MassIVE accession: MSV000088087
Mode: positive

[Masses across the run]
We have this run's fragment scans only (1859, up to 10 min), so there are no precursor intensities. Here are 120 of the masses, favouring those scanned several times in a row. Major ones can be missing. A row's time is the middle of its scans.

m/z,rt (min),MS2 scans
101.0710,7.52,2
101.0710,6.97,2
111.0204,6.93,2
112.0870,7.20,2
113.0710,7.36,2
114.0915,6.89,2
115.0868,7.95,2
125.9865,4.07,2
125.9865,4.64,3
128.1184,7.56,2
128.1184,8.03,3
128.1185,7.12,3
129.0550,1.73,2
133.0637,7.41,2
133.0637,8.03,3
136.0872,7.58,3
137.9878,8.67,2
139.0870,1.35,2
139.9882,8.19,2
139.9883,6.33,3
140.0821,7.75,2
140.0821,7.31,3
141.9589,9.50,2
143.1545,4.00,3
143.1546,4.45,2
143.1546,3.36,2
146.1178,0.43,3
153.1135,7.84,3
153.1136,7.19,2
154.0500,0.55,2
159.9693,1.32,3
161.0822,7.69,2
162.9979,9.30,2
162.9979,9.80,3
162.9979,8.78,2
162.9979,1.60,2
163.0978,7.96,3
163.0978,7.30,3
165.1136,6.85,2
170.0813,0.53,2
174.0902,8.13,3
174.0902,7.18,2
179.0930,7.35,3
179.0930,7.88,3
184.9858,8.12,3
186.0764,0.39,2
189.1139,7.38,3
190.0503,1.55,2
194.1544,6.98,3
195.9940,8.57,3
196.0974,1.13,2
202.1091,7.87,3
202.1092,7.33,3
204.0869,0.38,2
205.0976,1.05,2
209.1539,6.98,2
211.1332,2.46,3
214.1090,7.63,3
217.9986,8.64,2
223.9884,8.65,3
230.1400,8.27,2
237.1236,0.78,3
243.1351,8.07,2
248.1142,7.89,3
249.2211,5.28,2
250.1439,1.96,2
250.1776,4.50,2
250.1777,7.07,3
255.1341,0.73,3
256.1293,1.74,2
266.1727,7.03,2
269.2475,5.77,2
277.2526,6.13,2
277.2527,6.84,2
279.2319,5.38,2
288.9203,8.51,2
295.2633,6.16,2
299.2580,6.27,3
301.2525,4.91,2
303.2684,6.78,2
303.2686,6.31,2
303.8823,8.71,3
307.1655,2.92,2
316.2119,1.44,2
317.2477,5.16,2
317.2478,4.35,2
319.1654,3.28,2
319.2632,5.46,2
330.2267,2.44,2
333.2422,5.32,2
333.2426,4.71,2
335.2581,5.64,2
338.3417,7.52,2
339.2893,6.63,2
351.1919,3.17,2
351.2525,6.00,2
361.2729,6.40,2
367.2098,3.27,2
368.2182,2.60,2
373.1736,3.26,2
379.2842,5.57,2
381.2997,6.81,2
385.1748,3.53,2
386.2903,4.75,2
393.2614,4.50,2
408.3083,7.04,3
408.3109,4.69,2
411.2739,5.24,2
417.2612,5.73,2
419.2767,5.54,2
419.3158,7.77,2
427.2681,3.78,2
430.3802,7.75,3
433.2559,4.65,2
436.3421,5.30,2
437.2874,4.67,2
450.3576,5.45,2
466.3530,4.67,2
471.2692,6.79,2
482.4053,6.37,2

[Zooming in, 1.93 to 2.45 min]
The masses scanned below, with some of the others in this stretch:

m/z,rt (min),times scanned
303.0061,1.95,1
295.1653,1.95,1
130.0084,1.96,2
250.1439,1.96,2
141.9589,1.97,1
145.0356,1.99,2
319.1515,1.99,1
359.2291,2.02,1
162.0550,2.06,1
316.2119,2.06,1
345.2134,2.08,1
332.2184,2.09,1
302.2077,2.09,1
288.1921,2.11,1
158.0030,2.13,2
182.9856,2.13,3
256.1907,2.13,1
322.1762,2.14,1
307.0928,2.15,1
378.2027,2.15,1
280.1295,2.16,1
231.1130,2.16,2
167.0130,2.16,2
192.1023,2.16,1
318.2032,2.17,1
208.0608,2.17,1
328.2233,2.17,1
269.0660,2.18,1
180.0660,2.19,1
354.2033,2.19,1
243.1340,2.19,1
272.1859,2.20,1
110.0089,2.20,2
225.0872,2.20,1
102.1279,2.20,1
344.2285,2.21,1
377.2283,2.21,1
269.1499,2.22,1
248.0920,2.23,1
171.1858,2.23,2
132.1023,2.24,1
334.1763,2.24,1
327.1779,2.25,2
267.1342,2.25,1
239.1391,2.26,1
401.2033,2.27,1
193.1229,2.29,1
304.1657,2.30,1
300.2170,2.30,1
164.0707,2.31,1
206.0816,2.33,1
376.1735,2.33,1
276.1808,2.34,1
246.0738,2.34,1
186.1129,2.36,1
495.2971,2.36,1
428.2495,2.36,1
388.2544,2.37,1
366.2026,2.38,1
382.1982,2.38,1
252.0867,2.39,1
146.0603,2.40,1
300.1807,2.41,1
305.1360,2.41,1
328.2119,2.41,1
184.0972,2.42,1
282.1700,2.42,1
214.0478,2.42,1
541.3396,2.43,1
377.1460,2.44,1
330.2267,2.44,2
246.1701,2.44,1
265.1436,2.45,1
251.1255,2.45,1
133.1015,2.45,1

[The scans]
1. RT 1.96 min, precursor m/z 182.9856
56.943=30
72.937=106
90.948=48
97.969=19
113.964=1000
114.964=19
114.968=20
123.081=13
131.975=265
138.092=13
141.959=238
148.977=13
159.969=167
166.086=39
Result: Likely inorganic or metal-containing ion.

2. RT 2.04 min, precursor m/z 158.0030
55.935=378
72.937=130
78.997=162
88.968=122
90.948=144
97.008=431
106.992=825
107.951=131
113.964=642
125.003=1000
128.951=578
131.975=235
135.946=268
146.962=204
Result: Likely iron adduct ion: FeC5H10O2+. A better scan would help confirm this.

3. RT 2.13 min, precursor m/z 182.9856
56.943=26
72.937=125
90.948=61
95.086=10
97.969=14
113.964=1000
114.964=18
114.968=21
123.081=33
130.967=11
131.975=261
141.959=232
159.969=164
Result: Likely inorganic or metal-containing ion.

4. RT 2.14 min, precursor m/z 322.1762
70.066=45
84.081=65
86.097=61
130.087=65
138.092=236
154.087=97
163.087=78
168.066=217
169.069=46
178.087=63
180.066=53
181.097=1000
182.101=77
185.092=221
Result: Ion C16H24N3O4+, likely [M+H]+ of C16H23N3O4; structure open. A better scan would help confirm this.
Peak assignments: 185.092 C8H13N2O3+ | 181.097 C9H13N2O2+ | 180.066 C9H10NO3+ | 178.087 C10H12NO2+ | 168.066 C8H10NO3+ | 163.087 C9H11N2O+ | 154.087 C8H12NO2+ | 138.092 C8H12NO+ | 130.087 C6H12NO2+ | 86.097 C5H12N+ | 84.081 C5H10N+ | 70.066 C4H8N+

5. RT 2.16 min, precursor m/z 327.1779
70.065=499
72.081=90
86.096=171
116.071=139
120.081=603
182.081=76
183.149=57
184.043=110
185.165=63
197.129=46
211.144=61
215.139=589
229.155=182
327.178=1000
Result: Small ions: 120.081 C8H10N+, 116.071 C5H10NO2+, 86.096 C5H12N+, 72.081 C4H10N+, 70.065 C4H8N+. No formula scored well. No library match.

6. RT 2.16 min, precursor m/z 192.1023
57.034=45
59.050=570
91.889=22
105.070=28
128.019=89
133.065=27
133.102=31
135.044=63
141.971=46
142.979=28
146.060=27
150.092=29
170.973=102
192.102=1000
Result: Ion formula probably C11H14NO2+.
Peak assignments: 192.102 precursor | 150.092 C9H12NO+ | 146.060 C9H8NO+ | 135.044 C8H7O2+ | 133.102 C10H13+ | 133.065 C9H9O+ | 105.070 C8H9+ | 59.050 C3H7O+ | 57.034 C3H5O+

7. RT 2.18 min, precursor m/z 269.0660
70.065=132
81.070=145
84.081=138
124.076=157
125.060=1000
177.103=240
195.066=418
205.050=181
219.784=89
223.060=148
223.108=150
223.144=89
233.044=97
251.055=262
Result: Losses from the precursor: H2O to 251.055, CH2O2 + H2O to 205.050, C2H2O3 to 195.066. Small ions: 125.060 C7H9O2+, 81.070 C6H9+. No formula scored well. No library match.

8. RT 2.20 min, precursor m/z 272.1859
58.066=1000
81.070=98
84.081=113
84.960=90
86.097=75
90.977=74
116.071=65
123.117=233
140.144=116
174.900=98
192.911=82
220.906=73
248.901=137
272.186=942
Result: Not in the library, but it fragments like 2,2,6,6-Tetramethyl-4-piperidinyl methacrylate (C=C(C)C(=O)OC1CC(C)(C)NC(C)(C)C1) offset by +46.0055 = +CH2O2. Formula C14H25NO4, [M+H]+. The link is tentative.
Peak assignments: 272.186 precursor | 140.144 C9H18N+ | 123.117 C9H15+ | 84.081 C5H10N+ | 81.070 C6H9+ | 58.066 C3H8N+

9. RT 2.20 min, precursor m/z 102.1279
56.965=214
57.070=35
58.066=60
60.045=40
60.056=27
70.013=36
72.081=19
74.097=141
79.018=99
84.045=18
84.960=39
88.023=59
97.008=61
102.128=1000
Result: Ion C6H16N+, likely [M+H]+ of C6H15N; structure open.

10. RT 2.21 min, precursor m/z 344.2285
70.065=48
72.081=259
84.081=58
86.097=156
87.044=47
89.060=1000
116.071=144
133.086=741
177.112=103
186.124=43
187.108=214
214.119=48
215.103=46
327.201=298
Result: The ion is C14H34NO8+.
Peak assignments: 327.201 C14H31O8+ | 177.112 C8H17O4+ | 133.086 C6H13O3+ | 89.060 C4H9O2+ | 87.044 C4H7O2+

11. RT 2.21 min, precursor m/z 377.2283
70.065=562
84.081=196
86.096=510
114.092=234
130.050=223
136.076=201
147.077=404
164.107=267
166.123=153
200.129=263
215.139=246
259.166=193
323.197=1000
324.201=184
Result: Ion formula probably C17H33N2O7+. A better scan would help confirm this.
Peak assignments: 323.197 C17H27N2O4+ | 259.166 C12H23N2O4+ | 215.139 C10H19N2O3+ | 200.129 C10H18NO3+ | 166.123 C10H16NO+ | 164.107 C10H14NO+ | 147.077 C5H11N2O3+ | 136.076 C8H10NO+ | 130.050 C5H8NO3+ | 114.092 C6H12NO+ | 86.096 C5H12N+ | 84.081 C5H10N+ | 70.065 C4H8N+

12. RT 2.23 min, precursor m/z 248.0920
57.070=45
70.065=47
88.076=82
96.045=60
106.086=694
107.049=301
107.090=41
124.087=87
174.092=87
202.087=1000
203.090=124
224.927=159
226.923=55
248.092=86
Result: Ion formula probably C13H14NO4+.
Peak assignments: 248.092 precursor | 202.087 C12H12NO2+ | 174.092 C11H12NO+ | 107.049 C7H7O+ | 96.045 C5H6NO+ | 70.065 C4H8N+ | 57.070 C4H9+

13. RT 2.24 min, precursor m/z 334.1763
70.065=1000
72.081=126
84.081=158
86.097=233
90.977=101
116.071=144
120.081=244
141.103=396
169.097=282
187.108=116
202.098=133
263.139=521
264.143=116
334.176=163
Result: Tentatively Ala-Phe-Pro, CC(N)C(=O)NC(Cc1ccccc1)C(=O)N1CCCC1C(=O)O or a related isomer (C17H23N3O4, [M+H]+).
Structure candidates for C17H23N3O4 [M+H]+, most likely first: Ala-Phe-Pro, CC(N)C(=O)NC(Cc1ccccc1)C(=O)N1CCCC1C(=O)O 0.25 | Ala-Pro-Phe, CC(N)C(=O)N1CCCC1C(=O)NC(Cc1ccccc1)C(=O)O 0.22 | not listed 0.53
Peak assignments: 334.176 precursor | 263.139 C14H19N2O3+ | 202.098 C11H12N3O+ | 187.108 C8H15N2O3+ | 169.097 C8H13N2O2+ | 141.103 C7H13N2O+ | 120.081 C8H10N+ | 116.071 C5H10NO2+ | 86.097 C5H12N+ | 84.081 C5H10N+ | 72.081 C4H10N+ | 70.065 C4H8N+

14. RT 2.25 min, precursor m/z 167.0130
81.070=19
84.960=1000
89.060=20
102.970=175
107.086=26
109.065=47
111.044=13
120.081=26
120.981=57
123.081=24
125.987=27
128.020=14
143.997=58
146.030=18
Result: Likely inorganic or metal-containing ion.

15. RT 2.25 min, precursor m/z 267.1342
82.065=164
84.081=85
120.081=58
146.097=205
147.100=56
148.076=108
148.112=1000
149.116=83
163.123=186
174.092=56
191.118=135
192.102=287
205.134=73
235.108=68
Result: Ion formula probably C13H19N2O4+.
Peak assignments: 235.108 C12H15N2O3+ | 205.134 C12H17N2O+ | 192.102 C11H14NO2+ | 191.118 C11H15N2O+ | 174.092 C11H12NO+ | 163.123 C10H15N2+ | 148.112 C10H14N+ | 148.076 C9H10NO+ | 146.097 C10H12N+ | 120.081 C8H10N+ | 84.081 C5H10N+ | 82.065 C5H8N+

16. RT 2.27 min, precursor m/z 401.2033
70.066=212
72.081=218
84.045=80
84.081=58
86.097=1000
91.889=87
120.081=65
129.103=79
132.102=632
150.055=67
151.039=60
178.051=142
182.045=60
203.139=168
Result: Ion formula probably C17H29N4O7+.
Peak assignments: 203.139 C9H19N2O3+ | 182.045 C8H8NO4+ | 178.051 C9H8NO3+ | 151.039 C8H7O3+ | 150.055 C8H8NO2+ | 132.102 C6H14NO2+ | 129.103 C6H13N2O+ | 120.081 C8H10N+ | 86.097 C5H12N+ | 84.081 C5H10N+ | 84.045 C4H6NO+ | 72.081 C4H10N+ | 70.066 C4H8N+

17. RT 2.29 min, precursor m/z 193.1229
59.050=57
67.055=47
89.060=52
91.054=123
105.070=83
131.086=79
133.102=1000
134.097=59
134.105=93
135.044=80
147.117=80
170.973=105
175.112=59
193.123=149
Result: The ion is C12H17O2+.
Peak assignments: 193.123 precursor | 175.112 C12H15O+ | 147.117 C11H15+ | 135.044 C8H7O2+ | 133.102 C10H13+ | 131.086 C10H11+ | 105.070 C8H9+ | 91.054 C7H7+ | 67.055 C5H7+ | 59.050 C3H7O+

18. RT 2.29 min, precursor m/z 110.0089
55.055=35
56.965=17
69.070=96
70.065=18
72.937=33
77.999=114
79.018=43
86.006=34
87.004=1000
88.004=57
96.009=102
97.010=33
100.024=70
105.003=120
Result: Likely magnesium adduct ion: MgC3H4NO2+.

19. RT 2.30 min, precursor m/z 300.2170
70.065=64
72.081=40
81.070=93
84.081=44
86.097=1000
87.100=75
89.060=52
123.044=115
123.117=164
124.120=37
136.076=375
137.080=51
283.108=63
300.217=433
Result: Ion C16H30NO4+, likely [M+H]+ of C16H29NO4; structure open.
Structure candidates for C16H29NO4 [M+H]+, most likely first: CCN1C(C)(C)CC(OC(=O)CCCC(=O)O)CC1(C)C (in silico) 0.11 | CCN1C(C)(C)CC(OC(=O)CCC(=O)OC)CC1(C)C 0.04 | CN1C(C)(C)CC(OC(=O)CCCCC(=O)O)CC1(C)C 0.04 | not listed 0.81
Peak assignments: 300.217 precursor | 136.076 C8H10NO+ | 123.117 C9H15+ | 123.044 C7H7O2+ | 86.097 C5H12N+ | 84.081 C5H10N+ | 81.070 C6H9+ | 70.065 C4H8N+

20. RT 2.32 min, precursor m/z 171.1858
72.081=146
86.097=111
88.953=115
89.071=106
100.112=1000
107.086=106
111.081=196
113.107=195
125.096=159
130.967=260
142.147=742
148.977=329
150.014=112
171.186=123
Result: Ion C10H23N2+, likely [M+H]+ of C10H22N2; structure open.
Peak assignments: 171.186 precursor | 113.107 C6H13N2+ | 100.112 C6H14N+ | 86.097 C5H12N+ | 72.081 C4H10N+

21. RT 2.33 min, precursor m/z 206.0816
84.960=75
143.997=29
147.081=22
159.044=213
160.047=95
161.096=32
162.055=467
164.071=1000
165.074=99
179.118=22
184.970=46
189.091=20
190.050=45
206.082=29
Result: Ion formula probably C11H12NO3+. Another ion of the same compound would help confirm this.
Peak assignments: 206.082 precursor | 190.050 C10H8NO3+ | 164.071 C9H10NO2+ | 162.055 C9H8NO2+ | 159.044 C10H7O2+

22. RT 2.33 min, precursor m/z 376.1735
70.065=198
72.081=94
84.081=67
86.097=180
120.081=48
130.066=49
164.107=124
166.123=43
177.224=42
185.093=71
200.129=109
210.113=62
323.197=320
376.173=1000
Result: Ion C18H27NNaO6+, likely [M+Na]+ of C18H27NO6; structure open. Likely class: Phenols. Another ion of the same compound would help confirm this.
Peak assignments: 376.173 precursor | 210.113 C11H16NO3+ | 200.129 C10H18NO3+ | 166.123 C10H16NO+ | 164.107 C10H14NO+ | 130.066 C9H8N+ | 120.081 C8H10N+ | 86.097 C5H12N+ | 84.081 C5H10N+ | 72.081 C4H10N+ | 70.065 C4H8N+

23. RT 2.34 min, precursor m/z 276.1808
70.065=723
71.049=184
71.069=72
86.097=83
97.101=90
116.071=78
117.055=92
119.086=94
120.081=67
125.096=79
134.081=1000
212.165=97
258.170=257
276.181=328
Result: Ion C13H26NO5+, likely [M+H]+ of C13H25NO5; structure open.
Peak assignments: 276.181 precursor | 258.170 C13H24NO4+ | 212.165 C12H22NO2+ | 134.081 C5H12NO3+ | 125.096 C8H13O+ | 120.081 C8H10N+ | 119.086 C9H11+ | 117.055 C5H9O3+ | 116.071 C5H10NO2+ | 97.101 C7H13+ | 86.097 C5H12N+ | 71.049 C4H7O+ | 70.065 C4H8N+

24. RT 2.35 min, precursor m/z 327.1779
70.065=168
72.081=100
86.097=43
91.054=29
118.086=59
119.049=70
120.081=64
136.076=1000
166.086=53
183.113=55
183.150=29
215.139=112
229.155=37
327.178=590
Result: Small ions: 136.076 C8H10NO+, 120.081 C8H10N+, 118.086 C5H12NO2+, 72.081 C4H10N+, 70.065 C4H8N+. No formula scored well. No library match.

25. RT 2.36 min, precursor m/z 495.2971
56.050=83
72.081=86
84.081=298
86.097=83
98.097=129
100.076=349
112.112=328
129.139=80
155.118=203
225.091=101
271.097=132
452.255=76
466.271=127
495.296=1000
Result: Ion C28H39N4O4+, likely [M+H]+ of C28H38N4O4; structure open.
Structure candidates for C28H38N4O4 [M+H]+, most likely first: O=C1CC2NCCCNCCCCN(CCCN1)C(=O)CCc1ccc(O)c(c1)Oc1ccc2cc1 (in silico) 0.13 | O=C1CC(c2ccc(O)cc2)NCCCNCCCCN(C(=O)C=Cc2ccc(O)cc2)CCCN1 0.03 | not listed 0.84
Peak assignments: 495.296 precursor | 466.271 C27H36N3O4+ | 452.255 C26H34N3O4+ | 271.097 C16H15O4+ | 225.091 C15H13O2+ | 155.118 C8H15N2O+ | 129.139 C7H17N2+ | 112.112 C7H14N+ | 100.076 C5H10NO+ | 98.097 C6H12N+ | 86.097 C5H12N+ | 84.081 C5H10N+ | 72.081 C4H10N+ | 56.050 C3H6N+

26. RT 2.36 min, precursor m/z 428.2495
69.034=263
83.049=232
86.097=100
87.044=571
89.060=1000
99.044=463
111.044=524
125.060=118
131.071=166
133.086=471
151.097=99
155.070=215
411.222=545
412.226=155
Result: The ion is C18H38NO10+.
Peak assignments: 411.222 C18H35O10+ | 155.070 C8H11O3+ | 151.097 C6H15O4+ | 133.086 C6H13O3+ | 131.071 C6H11O3+ | 125.060 C7H9O2+ | 111.044 C6H7O2+ | 99.044 C5H7O2+ | 89.060 C4H9O2+ | 87.044 C4H7O2+ | 83.049 C5H7O+ | 69.034 C4H5O+

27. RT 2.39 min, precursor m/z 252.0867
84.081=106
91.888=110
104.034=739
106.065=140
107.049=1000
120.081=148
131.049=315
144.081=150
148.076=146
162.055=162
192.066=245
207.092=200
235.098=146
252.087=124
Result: Ion C12H14NO5+, likely [M+H]+ of C12H13NO5; structure open.
Structure candidates for C12H13NO5 [M+H]+, most likely first: O=C(O)CC(=O)NC(CC(=O)O)c1ccccc1 (in silico) 0.20 | not listed 0.80
Peak assignments: 252.087 precursor | 192.066 C10H10NO3+ | 162.055 C9H8NO2+ | 148.076 C9H10NO+ | 144.081 C10H10N+ | 131.049 C9H7O+ | 120.081 C8H10N+ | 107.049 C7H7O+ | 106.065 C7H8N+ | 104.034 C3H6NO3+ | 84.081 C5H10N+

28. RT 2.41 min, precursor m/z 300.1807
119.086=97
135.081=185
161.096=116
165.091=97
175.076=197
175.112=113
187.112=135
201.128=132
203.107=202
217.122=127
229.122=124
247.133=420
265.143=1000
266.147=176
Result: Ion C15H26NO5+, likely [M+NH4]+ of C15H22O5; structure open.
Peak assignments: 265.143 C15H21O4+ | 247.133 C15H19O3+ | 229.122 C15H17O2+ | 217.122 C14H17O2+ | 203.107 C13H15O2+ | 201.128 C14H17O+ | 187.112 C13H15O+ | 175.112 C12H15O+ | 165.091 C10H13O2+ | 161.096 C11H13O+ | 135.081 C9H11O+ | 119.086 C9H11+

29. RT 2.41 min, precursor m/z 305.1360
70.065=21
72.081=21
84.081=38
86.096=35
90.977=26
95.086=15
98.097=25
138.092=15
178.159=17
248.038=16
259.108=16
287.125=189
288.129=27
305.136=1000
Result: Comes out with scan 28, and the two masses fit one molecule, C15H22O5, as [M+NH4]+ there and [M+Na]+ here. Without that clue: Losses from the precursor: H2O to 287.125. Small ions: 138.092 C8H12NO+, 98.097 C6H12N+, 95.086 C7H11+, 86.096 C5H12N+, 84.081 C5H10N+, 72.081 C4H10N+, 70.065 C4H8N+. No formula scored well. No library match.

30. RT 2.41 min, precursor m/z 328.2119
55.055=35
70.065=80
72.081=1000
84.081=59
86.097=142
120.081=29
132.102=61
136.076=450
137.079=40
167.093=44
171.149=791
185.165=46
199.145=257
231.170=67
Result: Ion formula probably C17H30NO5+. Another ion of the same compound would help confirm this.
Peak assignments: 136.076 C8H10NO+ | 132.102 C6H14NO2+ | 86.097 C5H12N+ | 84.081 C5H10N+ | 72.081 C4H10N+ | 70.065 C4H8N+

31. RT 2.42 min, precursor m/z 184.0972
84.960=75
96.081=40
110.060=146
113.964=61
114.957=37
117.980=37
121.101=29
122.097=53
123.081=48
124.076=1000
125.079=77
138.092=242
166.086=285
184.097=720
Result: Ion C9H14NO3+, likely [M+H]+ of C9H13NO3; structure open.
Structure candidates for C9H13NO3 [M+H]+, most likely first: CC1(C)OC(=O)C2C(=O)NCCC21 0.07 | O=C(O)CC12CCCN1C(=O)CC2 (in silico) 0.04 | not listed 0.89
Peak assignments: 184.097 precursor | 166.086 C9H12NO2+ | 138.092 C8H12NO+ | 124.076 C7H10NO+ | 123.081 C8H11O+ | 122.097 C8H12N+ | 110.060 C6H8NO+ | 96.081 C6H10N+

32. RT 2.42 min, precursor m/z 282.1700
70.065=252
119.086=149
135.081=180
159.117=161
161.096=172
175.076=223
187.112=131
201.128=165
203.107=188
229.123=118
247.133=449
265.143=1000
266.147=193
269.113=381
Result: The ion is C15H24NO4+. Likely class: Prenol lipids.
Peak assignments: 265.143 C15H21O4+ | 247.133 C15H19O3+ | 229.123 C15H17O2+ | 203.107 C13H15O2+ | 201.128 C14H17O+ | 187.112 C13H15O+ | 161.096 C11H13O+ | 159.117 C12H15+ | 135.081 C9H11O+ | 119.086 C9H11+

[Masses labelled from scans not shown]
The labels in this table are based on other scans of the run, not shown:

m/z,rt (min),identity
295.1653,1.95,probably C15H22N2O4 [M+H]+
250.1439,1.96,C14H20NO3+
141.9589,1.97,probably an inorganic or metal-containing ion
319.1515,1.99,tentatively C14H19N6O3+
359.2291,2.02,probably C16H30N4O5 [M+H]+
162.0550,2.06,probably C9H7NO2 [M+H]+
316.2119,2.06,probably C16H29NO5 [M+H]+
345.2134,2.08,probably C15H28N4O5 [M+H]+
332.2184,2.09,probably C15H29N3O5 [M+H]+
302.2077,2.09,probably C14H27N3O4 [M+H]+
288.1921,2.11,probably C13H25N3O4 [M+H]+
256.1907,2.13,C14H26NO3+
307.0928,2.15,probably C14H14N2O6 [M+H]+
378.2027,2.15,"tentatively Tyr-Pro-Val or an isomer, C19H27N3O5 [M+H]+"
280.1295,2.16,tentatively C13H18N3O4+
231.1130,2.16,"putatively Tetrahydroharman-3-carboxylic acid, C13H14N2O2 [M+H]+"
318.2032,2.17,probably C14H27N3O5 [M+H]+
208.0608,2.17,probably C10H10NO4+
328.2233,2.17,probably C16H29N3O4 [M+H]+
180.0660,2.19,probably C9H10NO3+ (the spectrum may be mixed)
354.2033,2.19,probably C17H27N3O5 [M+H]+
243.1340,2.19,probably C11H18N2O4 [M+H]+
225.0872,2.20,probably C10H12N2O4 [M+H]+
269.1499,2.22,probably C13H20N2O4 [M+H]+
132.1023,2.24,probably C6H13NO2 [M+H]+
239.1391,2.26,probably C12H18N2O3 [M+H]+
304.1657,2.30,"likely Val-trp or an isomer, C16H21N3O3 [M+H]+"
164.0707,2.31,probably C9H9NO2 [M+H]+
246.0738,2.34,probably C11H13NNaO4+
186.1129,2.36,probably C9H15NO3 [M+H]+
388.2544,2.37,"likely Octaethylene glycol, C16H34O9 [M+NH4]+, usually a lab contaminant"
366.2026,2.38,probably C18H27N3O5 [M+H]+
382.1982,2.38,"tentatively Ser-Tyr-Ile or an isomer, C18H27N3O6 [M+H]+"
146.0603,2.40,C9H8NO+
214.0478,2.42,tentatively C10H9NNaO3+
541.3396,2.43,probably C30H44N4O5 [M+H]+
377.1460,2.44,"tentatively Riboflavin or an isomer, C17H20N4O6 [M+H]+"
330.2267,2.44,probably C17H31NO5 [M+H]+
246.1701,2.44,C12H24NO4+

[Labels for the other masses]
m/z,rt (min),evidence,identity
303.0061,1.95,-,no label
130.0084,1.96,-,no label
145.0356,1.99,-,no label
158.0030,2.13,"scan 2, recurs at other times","probably an iron adduct ion (perhaps background, or a peak's tail)"
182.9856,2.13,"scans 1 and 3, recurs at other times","probably an inorganic or metal-containing ion (perhaps background, or a peak's tail)"
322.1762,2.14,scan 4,probably C16H23N3O4 [M+H]+
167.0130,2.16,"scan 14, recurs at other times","probably an inorganic or metal-containing ion (perhaps background, or a peak's tail)"
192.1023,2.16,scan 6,tentatively C11H14NO2+
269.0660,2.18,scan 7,no label
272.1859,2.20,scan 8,probably C14H25NO4 [M+H]+
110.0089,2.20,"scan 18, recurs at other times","probably a magnesium adduct ion (perhaps background, or a peak's tail)"
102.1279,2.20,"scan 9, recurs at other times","probably C6H15N [M+H]+ (perhaps background, or a peak's tail)"
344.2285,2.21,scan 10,C14H34NO8+
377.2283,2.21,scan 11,tentatively C17H33N2O7+
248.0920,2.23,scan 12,tentatively C13H14NO4+
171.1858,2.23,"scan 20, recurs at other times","probably C10H22N2 [M+H]+ (perhaps background, or a peak's tail)"
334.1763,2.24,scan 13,"tentatively Ala-Phe-Pro or an isomer, C17H23N3O4 [M+H]+"
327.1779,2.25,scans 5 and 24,no label
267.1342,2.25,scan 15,tentatively C13H19N2O4+
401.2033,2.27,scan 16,tentatively C17H29N4O7+
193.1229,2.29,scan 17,C12H17O2+
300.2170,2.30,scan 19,probably C16H29NO4 [M+H]+
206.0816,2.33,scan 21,tentatively C11H12NO3+
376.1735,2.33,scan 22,probably C18H27NO6 [M+Na]+
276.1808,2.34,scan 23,probably C13H25NO5 [M+H]+
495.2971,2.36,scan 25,probably C28H38N4O4 [M+H]+
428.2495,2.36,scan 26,"C18H38NO10+, in a PEG-type series, so probably a contaminant"
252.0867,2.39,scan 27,probably C12H13NO5 [M+H]+
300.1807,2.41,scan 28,probably C15H22O5 [M+NH4]+
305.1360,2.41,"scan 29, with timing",probably [M+Na]+ of the molecule that gives 300.1807 (C15H22O5)
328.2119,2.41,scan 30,tentatively C17H30NO5+
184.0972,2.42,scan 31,probably C9H13NO3 [M+H]+
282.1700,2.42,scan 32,C15H24NO4+
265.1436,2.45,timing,probably [M+H-H2O]+ of the molecule that gives 300.1807 (C15H22O5)
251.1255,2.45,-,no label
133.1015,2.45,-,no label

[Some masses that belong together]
- At 2.41 min, 3 masses probably come from one molecule, C15H22O5: 300.1807 [M+NH4]+, 305.1360 [M+Na]+ and 265.1436 [M+H-H2O]+.